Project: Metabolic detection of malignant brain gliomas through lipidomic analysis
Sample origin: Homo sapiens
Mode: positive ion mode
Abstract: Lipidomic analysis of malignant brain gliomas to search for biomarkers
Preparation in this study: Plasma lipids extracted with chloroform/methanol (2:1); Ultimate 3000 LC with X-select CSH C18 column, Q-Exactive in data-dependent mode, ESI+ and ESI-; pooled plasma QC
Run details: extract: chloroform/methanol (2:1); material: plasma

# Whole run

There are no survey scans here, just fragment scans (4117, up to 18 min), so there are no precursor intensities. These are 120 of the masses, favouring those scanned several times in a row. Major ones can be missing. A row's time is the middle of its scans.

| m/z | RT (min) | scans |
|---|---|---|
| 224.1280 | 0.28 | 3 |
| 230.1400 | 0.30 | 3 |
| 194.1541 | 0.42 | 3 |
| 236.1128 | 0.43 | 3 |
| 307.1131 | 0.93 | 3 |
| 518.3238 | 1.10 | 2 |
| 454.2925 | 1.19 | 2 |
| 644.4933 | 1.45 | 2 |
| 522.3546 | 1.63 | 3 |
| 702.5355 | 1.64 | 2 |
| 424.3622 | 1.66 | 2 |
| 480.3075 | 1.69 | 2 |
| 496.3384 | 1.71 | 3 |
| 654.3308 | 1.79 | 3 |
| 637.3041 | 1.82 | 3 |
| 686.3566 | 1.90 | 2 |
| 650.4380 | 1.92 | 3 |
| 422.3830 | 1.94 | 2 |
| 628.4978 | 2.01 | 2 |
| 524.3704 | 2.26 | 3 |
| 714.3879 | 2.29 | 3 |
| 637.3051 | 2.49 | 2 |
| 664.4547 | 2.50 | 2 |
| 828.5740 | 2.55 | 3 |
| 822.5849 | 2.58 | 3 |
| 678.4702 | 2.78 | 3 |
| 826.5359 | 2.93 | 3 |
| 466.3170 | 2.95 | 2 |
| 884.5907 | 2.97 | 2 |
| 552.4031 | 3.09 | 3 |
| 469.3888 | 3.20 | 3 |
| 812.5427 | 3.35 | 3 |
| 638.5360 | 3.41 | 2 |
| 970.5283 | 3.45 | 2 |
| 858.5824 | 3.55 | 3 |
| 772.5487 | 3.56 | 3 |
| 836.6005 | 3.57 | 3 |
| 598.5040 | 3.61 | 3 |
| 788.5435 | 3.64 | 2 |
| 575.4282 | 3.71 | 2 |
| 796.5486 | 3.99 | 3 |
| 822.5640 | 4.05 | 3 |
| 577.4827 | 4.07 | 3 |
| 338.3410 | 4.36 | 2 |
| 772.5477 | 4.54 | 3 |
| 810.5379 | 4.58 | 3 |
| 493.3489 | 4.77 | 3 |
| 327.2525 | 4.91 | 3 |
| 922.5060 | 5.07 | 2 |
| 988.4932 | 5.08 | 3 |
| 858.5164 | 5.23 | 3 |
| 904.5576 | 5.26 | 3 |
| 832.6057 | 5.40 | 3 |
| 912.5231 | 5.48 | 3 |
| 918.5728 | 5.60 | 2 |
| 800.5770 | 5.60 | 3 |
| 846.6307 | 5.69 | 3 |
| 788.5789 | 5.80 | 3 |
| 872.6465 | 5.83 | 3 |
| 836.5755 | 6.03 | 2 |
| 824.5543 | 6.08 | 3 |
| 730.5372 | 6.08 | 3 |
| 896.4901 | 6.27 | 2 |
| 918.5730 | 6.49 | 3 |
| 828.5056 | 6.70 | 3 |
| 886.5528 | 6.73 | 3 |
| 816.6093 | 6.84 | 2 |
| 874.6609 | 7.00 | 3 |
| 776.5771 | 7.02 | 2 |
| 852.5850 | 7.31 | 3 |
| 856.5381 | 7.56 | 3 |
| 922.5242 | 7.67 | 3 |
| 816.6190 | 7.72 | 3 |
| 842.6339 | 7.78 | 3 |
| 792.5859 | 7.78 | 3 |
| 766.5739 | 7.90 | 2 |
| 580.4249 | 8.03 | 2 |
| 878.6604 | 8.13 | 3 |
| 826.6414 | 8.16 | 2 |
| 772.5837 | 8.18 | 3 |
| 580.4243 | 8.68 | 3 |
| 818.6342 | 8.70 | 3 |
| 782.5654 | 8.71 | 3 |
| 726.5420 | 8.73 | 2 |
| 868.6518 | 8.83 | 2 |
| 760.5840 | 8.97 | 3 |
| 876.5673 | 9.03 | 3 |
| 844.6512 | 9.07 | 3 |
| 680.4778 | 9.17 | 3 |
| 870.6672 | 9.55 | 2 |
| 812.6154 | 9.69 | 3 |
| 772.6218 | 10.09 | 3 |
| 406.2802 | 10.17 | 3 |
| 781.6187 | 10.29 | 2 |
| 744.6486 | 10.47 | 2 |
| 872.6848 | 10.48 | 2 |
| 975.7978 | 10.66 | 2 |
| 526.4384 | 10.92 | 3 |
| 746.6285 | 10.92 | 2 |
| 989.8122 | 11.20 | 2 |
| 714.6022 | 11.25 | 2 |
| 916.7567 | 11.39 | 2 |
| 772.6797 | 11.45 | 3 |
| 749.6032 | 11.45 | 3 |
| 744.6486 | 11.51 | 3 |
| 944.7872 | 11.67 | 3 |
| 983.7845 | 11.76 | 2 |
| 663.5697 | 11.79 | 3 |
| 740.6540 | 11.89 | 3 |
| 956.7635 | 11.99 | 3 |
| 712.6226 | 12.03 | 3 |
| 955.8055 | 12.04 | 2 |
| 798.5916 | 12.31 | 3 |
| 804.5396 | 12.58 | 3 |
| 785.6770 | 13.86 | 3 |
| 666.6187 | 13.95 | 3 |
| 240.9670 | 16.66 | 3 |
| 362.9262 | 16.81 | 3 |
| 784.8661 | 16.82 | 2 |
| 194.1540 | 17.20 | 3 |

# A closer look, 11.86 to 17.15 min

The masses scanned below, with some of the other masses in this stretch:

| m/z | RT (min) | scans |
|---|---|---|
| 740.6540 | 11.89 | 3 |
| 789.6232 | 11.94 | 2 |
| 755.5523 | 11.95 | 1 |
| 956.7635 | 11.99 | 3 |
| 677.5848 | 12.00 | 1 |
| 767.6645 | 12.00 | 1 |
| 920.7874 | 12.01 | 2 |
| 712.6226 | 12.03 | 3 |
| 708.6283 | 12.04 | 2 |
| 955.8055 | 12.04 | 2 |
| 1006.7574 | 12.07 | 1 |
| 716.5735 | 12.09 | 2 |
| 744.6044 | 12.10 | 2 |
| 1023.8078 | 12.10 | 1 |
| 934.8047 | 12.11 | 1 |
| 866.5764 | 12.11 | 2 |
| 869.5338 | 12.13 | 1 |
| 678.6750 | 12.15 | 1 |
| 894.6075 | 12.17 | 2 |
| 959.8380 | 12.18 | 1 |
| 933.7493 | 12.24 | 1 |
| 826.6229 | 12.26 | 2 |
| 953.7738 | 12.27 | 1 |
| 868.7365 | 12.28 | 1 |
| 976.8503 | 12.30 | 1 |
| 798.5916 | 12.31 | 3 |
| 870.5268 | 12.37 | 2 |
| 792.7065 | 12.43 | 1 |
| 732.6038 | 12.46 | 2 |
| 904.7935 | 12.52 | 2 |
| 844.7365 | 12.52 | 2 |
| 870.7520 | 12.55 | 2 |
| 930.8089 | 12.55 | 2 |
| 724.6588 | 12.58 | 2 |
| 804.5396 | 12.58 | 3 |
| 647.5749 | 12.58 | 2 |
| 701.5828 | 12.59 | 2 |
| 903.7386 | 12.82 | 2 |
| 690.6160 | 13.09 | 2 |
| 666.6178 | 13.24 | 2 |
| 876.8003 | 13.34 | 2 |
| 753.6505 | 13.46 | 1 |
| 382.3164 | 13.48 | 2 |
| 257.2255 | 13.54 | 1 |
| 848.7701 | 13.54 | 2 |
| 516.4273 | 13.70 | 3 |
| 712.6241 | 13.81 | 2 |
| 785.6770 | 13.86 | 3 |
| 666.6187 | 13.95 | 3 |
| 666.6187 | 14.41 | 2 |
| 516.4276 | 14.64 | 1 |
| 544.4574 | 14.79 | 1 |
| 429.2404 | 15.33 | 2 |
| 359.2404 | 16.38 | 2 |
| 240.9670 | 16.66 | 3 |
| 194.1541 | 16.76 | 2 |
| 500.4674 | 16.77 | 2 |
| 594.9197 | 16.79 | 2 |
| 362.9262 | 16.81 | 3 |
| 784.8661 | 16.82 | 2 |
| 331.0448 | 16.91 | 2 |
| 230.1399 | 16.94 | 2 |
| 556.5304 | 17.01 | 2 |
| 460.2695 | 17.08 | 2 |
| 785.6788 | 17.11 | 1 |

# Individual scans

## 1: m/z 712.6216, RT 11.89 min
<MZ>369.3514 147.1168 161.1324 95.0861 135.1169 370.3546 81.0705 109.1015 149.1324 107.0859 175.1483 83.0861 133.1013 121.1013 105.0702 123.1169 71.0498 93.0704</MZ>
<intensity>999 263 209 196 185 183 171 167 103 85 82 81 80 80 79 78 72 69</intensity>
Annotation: Tentatively CCCCCCCCC=CCCCCCCCC(=O)OC(=O)OC1CCC2(C)C(=CCC3C2CCC2(C)C(C(C)CCCC(C)C)CCC32)C1 or a related isomer (C46H78O4, [M+NH4]+). (p = 0.52). Class: Steroids and steroid derivatives.
Assigned peaks:
71.0498: C4H7O+
81.0705: C6H9+
83.0861: C6H11+
93.0704: C7H9+
95.0861: C7H11+
105.0702: C8H9+
107.0859: C8H11+
109.1015: C8H13+
121.1013: C9H13+
123.1169: C9H15+
133.1013: C10H13+
135.1169: C10H15+
147.1168: C11H15+
149.1324: C11H17+
161.1324: C12H17+
175.1483: C13H19+
369.3514: C27H45+

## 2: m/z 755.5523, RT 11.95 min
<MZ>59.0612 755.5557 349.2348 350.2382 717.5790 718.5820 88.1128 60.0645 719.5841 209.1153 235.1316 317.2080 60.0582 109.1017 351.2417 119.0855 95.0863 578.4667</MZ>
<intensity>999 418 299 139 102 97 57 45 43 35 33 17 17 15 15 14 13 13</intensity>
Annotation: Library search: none. No confident formula. Low-mass fragments fit 88.1128 C5H14N+, 59.0612 C2H7N2+.

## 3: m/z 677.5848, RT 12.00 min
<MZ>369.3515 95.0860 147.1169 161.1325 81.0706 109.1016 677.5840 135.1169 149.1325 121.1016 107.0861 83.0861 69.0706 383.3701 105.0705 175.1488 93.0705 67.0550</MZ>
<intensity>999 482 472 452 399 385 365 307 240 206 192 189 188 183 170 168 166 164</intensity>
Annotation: Appears at about the same time as scan 1, and together they fit one molecule, C46H78O4, as [M+NH4]+ there and [M+H-H2O]+ here. So this ion is probably C46H77O3+.
Assigned peaks:
67.0550: C5H7+
69.0706: C5H9+
81.0706: C6H9+
83.0861: C6H11+
93.0705: C7H9+
95.0860: C7H11+
105.0705: C8H9+
107.0861: C8H11+
109.1016: C8H13+
121.1016: C9H13+
135.1169: C10H15+
147.1169: C11H15+
149.1325: C11H17+
161.1325: C12H17+
175.1488: C13H19+
369.3515: C27H45+
383.3701: C28H47+
677.5840: precursor
Structure candidates for C46H76O3 [M+H]+, most likely first:
CCCCCCc1oc(CCCCCCC(=O)OC2CCC3(C)C(=CCC4C3CCC3(C)C(C(C)CCCC(C)C)CCC43)C2)c(C)c1C, p=0.11
CCCCc1oc(CCCCCCCCC(=O)OC2CCC3(C)C(=CCC4C3CCC3(C)C(C(C)CCCC(C)C)CCC43)C2)c(C)c1C, p=0.05
other, p=0.84

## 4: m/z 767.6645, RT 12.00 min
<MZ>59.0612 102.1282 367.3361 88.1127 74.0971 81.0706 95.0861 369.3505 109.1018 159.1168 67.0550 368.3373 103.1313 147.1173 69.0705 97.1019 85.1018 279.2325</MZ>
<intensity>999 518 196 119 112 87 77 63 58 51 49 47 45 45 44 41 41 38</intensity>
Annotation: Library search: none. No confident formula. Low-mass fragments fit 159.1168 C12H15+, 109.1018 C8H13+, 102.1282 C6H16N+, 95.0861 C7H11+, 88.1127 C5H14N+, 81.0706 C6H9+, 74.0971 C4H12N+, 59.0612 C2H7N2+.

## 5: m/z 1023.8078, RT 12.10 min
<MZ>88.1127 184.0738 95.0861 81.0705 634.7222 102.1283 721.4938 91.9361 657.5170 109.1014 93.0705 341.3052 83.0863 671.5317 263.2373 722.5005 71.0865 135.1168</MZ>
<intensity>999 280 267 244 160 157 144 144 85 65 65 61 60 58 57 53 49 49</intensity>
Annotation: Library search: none. No confident formula. Low-mass fragments fit 109.1014 C8H13+, 102.1283 C6H16N+, 95.0861 C7H11+, 93.0705 C7H9+, 88.1127 C5H14N+, 83.0863 C6H11+, 81.0705 C6H9+.

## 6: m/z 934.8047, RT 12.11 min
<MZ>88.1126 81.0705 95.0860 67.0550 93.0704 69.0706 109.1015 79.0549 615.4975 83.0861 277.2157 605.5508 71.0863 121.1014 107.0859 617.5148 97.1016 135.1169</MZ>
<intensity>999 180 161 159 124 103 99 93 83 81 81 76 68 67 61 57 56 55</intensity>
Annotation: Tentative composition C57H108NO8+. Another ion of the same compound would help confirm this. (p = 0.61).
Assigned peaks:
67.0550: C5H7+
69.0706: C5H9+
71.0863: C5H11+
79.0549: C6H7+
81.0705: C6H9+
83.0861: C6H11+
88.1126: C5H14N+
93.0704: C7H9+
95.0860: C7H11+
97.1016: C7H13+
107.0859: C8H11+
109.1015: C8H13+
121.1014: C9H13+
135.1169: C10H15+
277.2157: C18H29O2+
605.5508: C39H73O4+
617.5148: C39H69O5+

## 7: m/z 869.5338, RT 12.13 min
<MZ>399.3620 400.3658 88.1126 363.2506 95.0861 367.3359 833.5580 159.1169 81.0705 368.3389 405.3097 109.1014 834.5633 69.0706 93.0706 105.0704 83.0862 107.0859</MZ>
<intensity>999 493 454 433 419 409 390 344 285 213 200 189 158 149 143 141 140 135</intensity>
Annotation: Tentative composition C45H77N2O14+. (p = 0.58).
Assigned peaks:
69.0706: C5H9+
81.0705: C6H9+
83.0862: C6H11+
88.1126: C5H14N+
93.0706: C7H9+
95.0861: C7H11+
105.0704: C8H9+
107.0859: C8H11+
109.1014: C8H13+
159.1169: C12H15+
363.2506: C17H35N2O6+
367.3359: C27H43+
399.3620: C28H47O+

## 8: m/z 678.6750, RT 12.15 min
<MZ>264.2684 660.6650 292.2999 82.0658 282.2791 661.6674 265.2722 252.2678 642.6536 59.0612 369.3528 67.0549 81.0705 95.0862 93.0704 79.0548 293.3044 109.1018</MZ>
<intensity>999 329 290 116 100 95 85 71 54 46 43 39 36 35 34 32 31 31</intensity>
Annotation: ceramide; Cer 18:1;O2/26:0; C44H87NO3; [M+H]+.
Assigned peaks:
82.0658: C5H8N+
264.2684: C18H34N+
282.2791: C18H36NO+
292.2999: C20H38N+
369.3528: C27H45+
642.6536: C44H84NO+ (loss of 2 H2O)
660.6650: C44H86NO2+ (loss of H2O)

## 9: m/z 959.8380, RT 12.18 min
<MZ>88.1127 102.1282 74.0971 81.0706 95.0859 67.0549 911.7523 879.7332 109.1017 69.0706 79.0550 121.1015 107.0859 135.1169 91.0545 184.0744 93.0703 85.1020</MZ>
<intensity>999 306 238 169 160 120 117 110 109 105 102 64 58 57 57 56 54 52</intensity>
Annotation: Ion formula C59H111N2O7+; adduct and structure open. Another ion of the same compound would help confirm this. (p = 0.90).
Assigned peaks:
67.0549: C5H7+
69.0706: C5H9+
74.0971: C4H12N+
79.0550: C6H7+
81.0706: C6H9+
85.1020: C6H13+
88.1127: C5H14N+
91.0545: C7H7+
93.0703: C7H9+
95.0859: C7H11+
102.1282: C6H16N+
107.0859: C8H11+
109.1017: C8H13+
121.1015: C9H13+
135.1169: C10H15+

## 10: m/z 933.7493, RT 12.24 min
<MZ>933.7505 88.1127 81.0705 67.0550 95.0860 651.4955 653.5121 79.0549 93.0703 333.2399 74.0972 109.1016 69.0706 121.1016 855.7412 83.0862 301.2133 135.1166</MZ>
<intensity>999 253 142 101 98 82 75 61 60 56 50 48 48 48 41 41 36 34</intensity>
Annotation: Tentative composition C58H102NaO7+. (p = 0.74).
Assigned peaks:
67.0550: C5H7+
69.0706: C5H9+
79.0549: C6H7+
81.0705: C6H9+
83.0862: C6H11+
93.0703: C7H9+
95.0860: C7H11+
109.1016: C8H13+
121.1016: C9H13+
135.1166: C10H15+
301.2133: C18H30NaO2+
333.2399: C19H34NaO3+
651.4955: C40H68NaO5+
653.5121: C40H70NaO5+
933.7505: precursor

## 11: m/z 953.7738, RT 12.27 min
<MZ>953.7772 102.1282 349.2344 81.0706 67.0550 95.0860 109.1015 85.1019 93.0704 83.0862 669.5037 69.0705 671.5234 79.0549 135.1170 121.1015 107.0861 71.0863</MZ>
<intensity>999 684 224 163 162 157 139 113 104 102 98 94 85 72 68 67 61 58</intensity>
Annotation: Likely formula C58H106O8 ([M+Na]+, ion C58H106NaO8+). Another ion of the same compound would help confirm this. (p = 0.72).
Assigned peaks:
67.0550: C5H7+
69.0705: C5H9+
71.0863: C5H11+
79.0549: C6H7+
81.0706: C6H9+
83.0862: C6H11+
85.1019: C6H13+
93.0704: C7H9+
95.0860: C7H11+
107.0861: C8H11+
109.1015: C8H13+
121.1015: C9H13+
135.1170: C10H15+
349.2344: C19H34NaO4+
953.7772: precursor

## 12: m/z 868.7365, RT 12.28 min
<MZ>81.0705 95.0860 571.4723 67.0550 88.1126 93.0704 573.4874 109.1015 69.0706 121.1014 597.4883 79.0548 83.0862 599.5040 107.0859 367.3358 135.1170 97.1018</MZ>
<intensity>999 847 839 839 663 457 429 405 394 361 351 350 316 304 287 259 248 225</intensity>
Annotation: Ion formula C55H98NO6+; adduct and structure open. (p = 0.99). Class: Glycerolipids.
Assigned peaks:
67.0550: C5H7+
69.0706: C5H9+
79.0548: C6H7+
81.0705: C6H9+
83.0862: C6H11+
93.0704: C7H9+
95.0860: C7H11+
97.1018: C7H13+
107.0859: C8H11+
109.1015: C8H13+
121.1014: C9H13+
135.1170: C10H15+
367.3358: C27H43+
571.4723: C37H63O4+
573.4874: C37H65O4+
597.4883: C39H65O4+
599.5040: C39H67O4+

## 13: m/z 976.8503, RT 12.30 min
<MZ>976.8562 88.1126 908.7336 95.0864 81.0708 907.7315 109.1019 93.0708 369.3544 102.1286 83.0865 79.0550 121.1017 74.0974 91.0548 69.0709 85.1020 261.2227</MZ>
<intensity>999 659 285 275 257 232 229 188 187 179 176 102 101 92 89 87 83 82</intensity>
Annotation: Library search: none. No confident formula. Low-mass fragments fit 121.1017 C9H13+, 109.1019 C8H13+, 102.1286 C6H16N+, 95.0864 C7H11+, 93.0708 C7H9+, 91.0548 C7H7+, 88.1126 C5H14N+, 85.1020 C6H13+, 83.0865 C6H11+, 81.0708 C6H9+, 79.0550 C6H7+, 74.0974 C4H12N+, 69.0709 C5H9+.

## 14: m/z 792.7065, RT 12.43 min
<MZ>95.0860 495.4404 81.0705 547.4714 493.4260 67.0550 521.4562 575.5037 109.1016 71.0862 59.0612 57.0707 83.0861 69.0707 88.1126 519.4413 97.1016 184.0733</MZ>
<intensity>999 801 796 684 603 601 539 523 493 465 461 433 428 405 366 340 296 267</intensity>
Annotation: Ion formula C49H94NO6+; adduct and structure open. (p = 0.99). Class: Glycerolipids.
Assigned peaks:
57.0707: C4H9+
67.0550: C5H7+
69.0707: C5H9+
71.0862: C5H11+
81.0705: C6H9+
83.0861: C6H11+
95.0860: C7H11+
97.1016: C7H13+
109.1016: C8H13+
493.4260: C31H57O4+
495.4404: C31H59O4+
519.4413: C33H59O4+
521.4562: C33H61O4+
547.4714: C35H63O4+
575.5037: C37H67O4+

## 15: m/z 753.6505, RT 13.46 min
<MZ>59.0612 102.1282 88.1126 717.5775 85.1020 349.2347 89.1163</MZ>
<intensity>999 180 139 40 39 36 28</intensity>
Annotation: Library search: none. No confident formula. Low-mass fragments fit 102.1282 C6H16N+, 88.1126 C5H14N+, 59.0612 C2H7N2+.

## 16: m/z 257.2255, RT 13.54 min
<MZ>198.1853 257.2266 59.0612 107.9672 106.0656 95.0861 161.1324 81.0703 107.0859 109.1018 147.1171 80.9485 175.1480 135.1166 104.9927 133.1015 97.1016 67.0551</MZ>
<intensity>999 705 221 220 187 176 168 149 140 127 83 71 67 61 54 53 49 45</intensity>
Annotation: Ion formula C19H29+; adduct and structure open.

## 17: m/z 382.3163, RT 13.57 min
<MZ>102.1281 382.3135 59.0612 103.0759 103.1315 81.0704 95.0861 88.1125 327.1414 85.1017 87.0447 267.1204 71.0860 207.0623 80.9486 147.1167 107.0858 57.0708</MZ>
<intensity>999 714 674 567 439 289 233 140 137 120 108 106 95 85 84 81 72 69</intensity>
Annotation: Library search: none. No confident formula. Low-mass fragments fit 147.1167 C11H15+, 107.0858 C8H11+, 103.0759 C5H11O2+, 102.1281 C6H16N+, 95.0861 C7H11+, 88.1125 C5H14N+, 87.0447 C4H7O2+, 85.1017 C6H13+, 81.0704 C6H9+, 71.0860 C5H11+, 59.0612 C2H7N2+, 57.0708 C4H9+.

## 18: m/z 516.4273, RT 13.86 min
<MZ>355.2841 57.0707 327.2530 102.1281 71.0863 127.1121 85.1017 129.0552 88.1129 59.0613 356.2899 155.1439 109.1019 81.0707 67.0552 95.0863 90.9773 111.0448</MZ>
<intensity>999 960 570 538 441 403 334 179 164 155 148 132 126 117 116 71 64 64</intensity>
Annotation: Ion formula C29H58NO6+; adduct and structure open. (p = 1.00). Class: Glycerolipids.
Assigned peaks:
57.0707: C4H9+
67.0552: C5H7+
71.0863: C5H11+
81.0707: C6H9+
85.1017: C6H13+
95.0863: C7H11+
109.1019: C8H13+
111.0448: C6H7O2+
127.1121: C8H15O+
129.0552: C6H9O3+
155.1439: C10H19O+
327.2530: C19H35O4+
355.2841: C21H39O4+

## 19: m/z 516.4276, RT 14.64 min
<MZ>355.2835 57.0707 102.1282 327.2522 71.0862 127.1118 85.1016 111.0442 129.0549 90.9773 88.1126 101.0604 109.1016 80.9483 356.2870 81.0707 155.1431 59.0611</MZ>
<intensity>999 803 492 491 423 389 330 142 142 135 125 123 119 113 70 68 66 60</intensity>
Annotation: Ion formula C29H58NO6+; adduct and structure open. (p = 1.00). Class: Glycerolipids.
Assigned peaks:
57.0707: C4H9+
71.0862: C5H11+
81.0707: C6H9+
85.1016: C6H13+
101.0604: C5H9O2+
109.1016: C8H13+
111.0442: C6H7O2+
127.1118: C8H15O+
129.0549: C6H9O3+
155.1431: C10H19O+

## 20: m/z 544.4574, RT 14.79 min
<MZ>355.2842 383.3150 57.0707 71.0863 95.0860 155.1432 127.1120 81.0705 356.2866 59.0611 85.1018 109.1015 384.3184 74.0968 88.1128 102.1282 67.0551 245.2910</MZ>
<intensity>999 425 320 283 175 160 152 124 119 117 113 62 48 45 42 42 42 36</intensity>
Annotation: Likely formula C31H58O6 ([M+NH4]+, ion C31H62NO6+). (p = 0.99). Class: Glycerolipids.
Assigned peaks:
57.0707: C4H9+
67.0551: C5H7+
71.0863: C5H11+
81.0705: C6H9+
85.1018: C6H13+
95.0860: C7H11+
109.1015: C8H13+
127.1120: C8H15O+
155.1432: C10H19O+
355.2842: C21H39O4+
383.3150: C23H43O4+

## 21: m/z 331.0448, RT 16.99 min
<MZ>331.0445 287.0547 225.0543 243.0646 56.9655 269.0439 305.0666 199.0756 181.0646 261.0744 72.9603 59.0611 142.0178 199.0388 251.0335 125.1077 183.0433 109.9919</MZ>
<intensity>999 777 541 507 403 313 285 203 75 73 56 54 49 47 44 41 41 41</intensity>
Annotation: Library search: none. No confident formula. Low-mass fragments fit 125.1077 C7H13N2+, 59.0611 C2H7N2+.

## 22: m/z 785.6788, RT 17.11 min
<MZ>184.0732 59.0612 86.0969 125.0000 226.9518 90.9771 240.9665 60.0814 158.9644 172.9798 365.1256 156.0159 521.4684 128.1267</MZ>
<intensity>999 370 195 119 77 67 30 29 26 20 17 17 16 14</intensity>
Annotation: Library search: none. No confident formula. Low-mass fragments fit 86.0969 C5H12N+, 59.0612 C2H7N2+.

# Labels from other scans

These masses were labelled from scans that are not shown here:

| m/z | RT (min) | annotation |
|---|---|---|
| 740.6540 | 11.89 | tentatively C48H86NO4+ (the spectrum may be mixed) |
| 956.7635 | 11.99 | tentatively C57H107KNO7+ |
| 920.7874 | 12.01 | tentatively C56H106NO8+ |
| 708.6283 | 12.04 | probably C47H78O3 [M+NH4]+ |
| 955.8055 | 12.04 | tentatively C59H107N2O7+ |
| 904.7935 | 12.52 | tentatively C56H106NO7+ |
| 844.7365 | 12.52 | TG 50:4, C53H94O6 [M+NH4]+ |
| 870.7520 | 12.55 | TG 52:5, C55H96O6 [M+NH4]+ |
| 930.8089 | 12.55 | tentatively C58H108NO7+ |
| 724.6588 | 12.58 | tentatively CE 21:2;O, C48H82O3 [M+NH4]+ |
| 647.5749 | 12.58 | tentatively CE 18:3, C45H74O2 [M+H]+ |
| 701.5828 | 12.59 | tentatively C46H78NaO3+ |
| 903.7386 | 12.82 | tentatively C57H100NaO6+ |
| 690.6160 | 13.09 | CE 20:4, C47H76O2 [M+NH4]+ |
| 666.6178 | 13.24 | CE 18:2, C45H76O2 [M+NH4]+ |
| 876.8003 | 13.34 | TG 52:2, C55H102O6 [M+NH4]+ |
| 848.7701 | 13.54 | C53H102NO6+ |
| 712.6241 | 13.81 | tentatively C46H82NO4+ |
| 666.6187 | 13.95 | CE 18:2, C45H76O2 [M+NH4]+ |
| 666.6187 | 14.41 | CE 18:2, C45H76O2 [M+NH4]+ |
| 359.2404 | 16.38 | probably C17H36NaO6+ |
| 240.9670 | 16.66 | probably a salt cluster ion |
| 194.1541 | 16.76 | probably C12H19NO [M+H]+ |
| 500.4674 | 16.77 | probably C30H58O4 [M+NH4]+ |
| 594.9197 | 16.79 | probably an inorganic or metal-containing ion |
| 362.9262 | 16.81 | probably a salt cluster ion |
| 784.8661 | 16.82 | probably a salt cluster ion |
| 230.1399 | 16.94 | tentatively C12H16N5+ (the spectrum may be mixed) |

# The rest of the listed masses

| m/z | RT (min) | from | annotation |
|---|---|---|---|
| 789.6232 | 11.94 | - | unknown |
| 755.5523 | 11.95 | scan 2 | unknown |
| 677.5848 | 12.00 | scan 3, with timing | probably [M+H-H2O]+ of the molecule that gives 712.6226 (C46H78O4) |
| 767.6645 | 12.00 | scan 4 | unknown |
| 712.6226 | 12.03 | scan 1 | tentatively CCCCCCCCC=CCCCCCCCC(=O)OC(=O)OC1CCC2(C)C(=CCC3C2CCC2(C)C(C(C)CCCC(C)C)CCC32)C1 or an isomer, C46H78O4 [M+NH4]+ |
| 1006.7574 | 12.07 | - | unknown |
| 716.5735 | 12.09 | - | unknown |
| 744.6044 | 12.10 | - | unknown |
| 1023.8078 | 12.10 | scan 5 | unknown |
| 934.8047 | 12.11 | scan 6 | tentatively C57H108NO8+ |
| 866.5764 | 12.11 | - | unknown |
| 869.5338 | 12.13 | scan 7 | tentatively C45H77N2O14+ |
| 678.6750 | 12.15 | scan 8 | Cer 18:1;O2/26:0, C44H87NO3 [M+H]+ |
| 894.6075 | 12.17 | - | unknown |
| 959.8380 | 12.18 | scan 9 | probably C59H111N2O7+ |
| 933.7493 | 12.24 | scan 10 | tentatively C58H102NaO7+ |
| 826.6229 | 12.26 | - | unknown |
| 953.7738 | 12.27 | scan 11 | probably C58H106O8 [M+Na]+ |
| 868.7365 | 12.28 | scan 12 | C55H98NO6+ |
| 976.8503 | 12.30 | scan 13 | unknown |
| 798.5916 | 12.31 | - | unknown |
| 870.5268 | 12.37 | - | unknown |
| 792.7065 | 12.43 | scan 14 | C49H94NO6+ |
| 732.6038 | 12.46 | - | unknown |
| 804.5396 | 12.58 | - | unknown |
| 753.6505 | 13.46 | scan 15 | unknown |
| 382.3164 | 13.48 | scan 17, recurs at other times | unknown (perhaps background, or a peak's tail) |
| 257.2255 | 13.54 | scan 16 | probably C19H29+ |
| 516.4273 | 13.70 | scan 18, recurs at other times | C29H58NO6+ (perhaps background, or a peak's tail) |
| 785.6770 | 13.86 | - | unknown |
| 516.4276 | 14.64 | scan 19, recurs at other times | C29H58NO6+ (perhaps background, or a peak's tail) |
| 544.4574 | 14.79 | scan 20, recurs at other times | probably C31H58O6 [M+NH4]+ (perhaps background, or a peak's tail) |
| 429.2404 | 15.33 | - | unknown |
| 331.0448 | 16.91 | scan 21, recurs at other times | unknown (perhaps background, or a peak's tail) |
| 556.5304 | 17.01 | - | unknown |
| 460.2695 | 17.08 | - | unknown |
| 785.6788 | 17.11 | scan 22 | unknown |

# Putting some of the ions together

- At 12.03 min, 2 masses probably come from one molecule, tentatively CCCCCCCCC=CCCCCCCCC(=O)OC(=O)OC1CCC2(C)C(=CCC3C2CCC2(C)C(C(C)CCCC(C)C)CCC32)C1 or an isomer (C46H78O4): 712.6226 [M+NH4]+ and 677.5848 [M+H-H2O]+.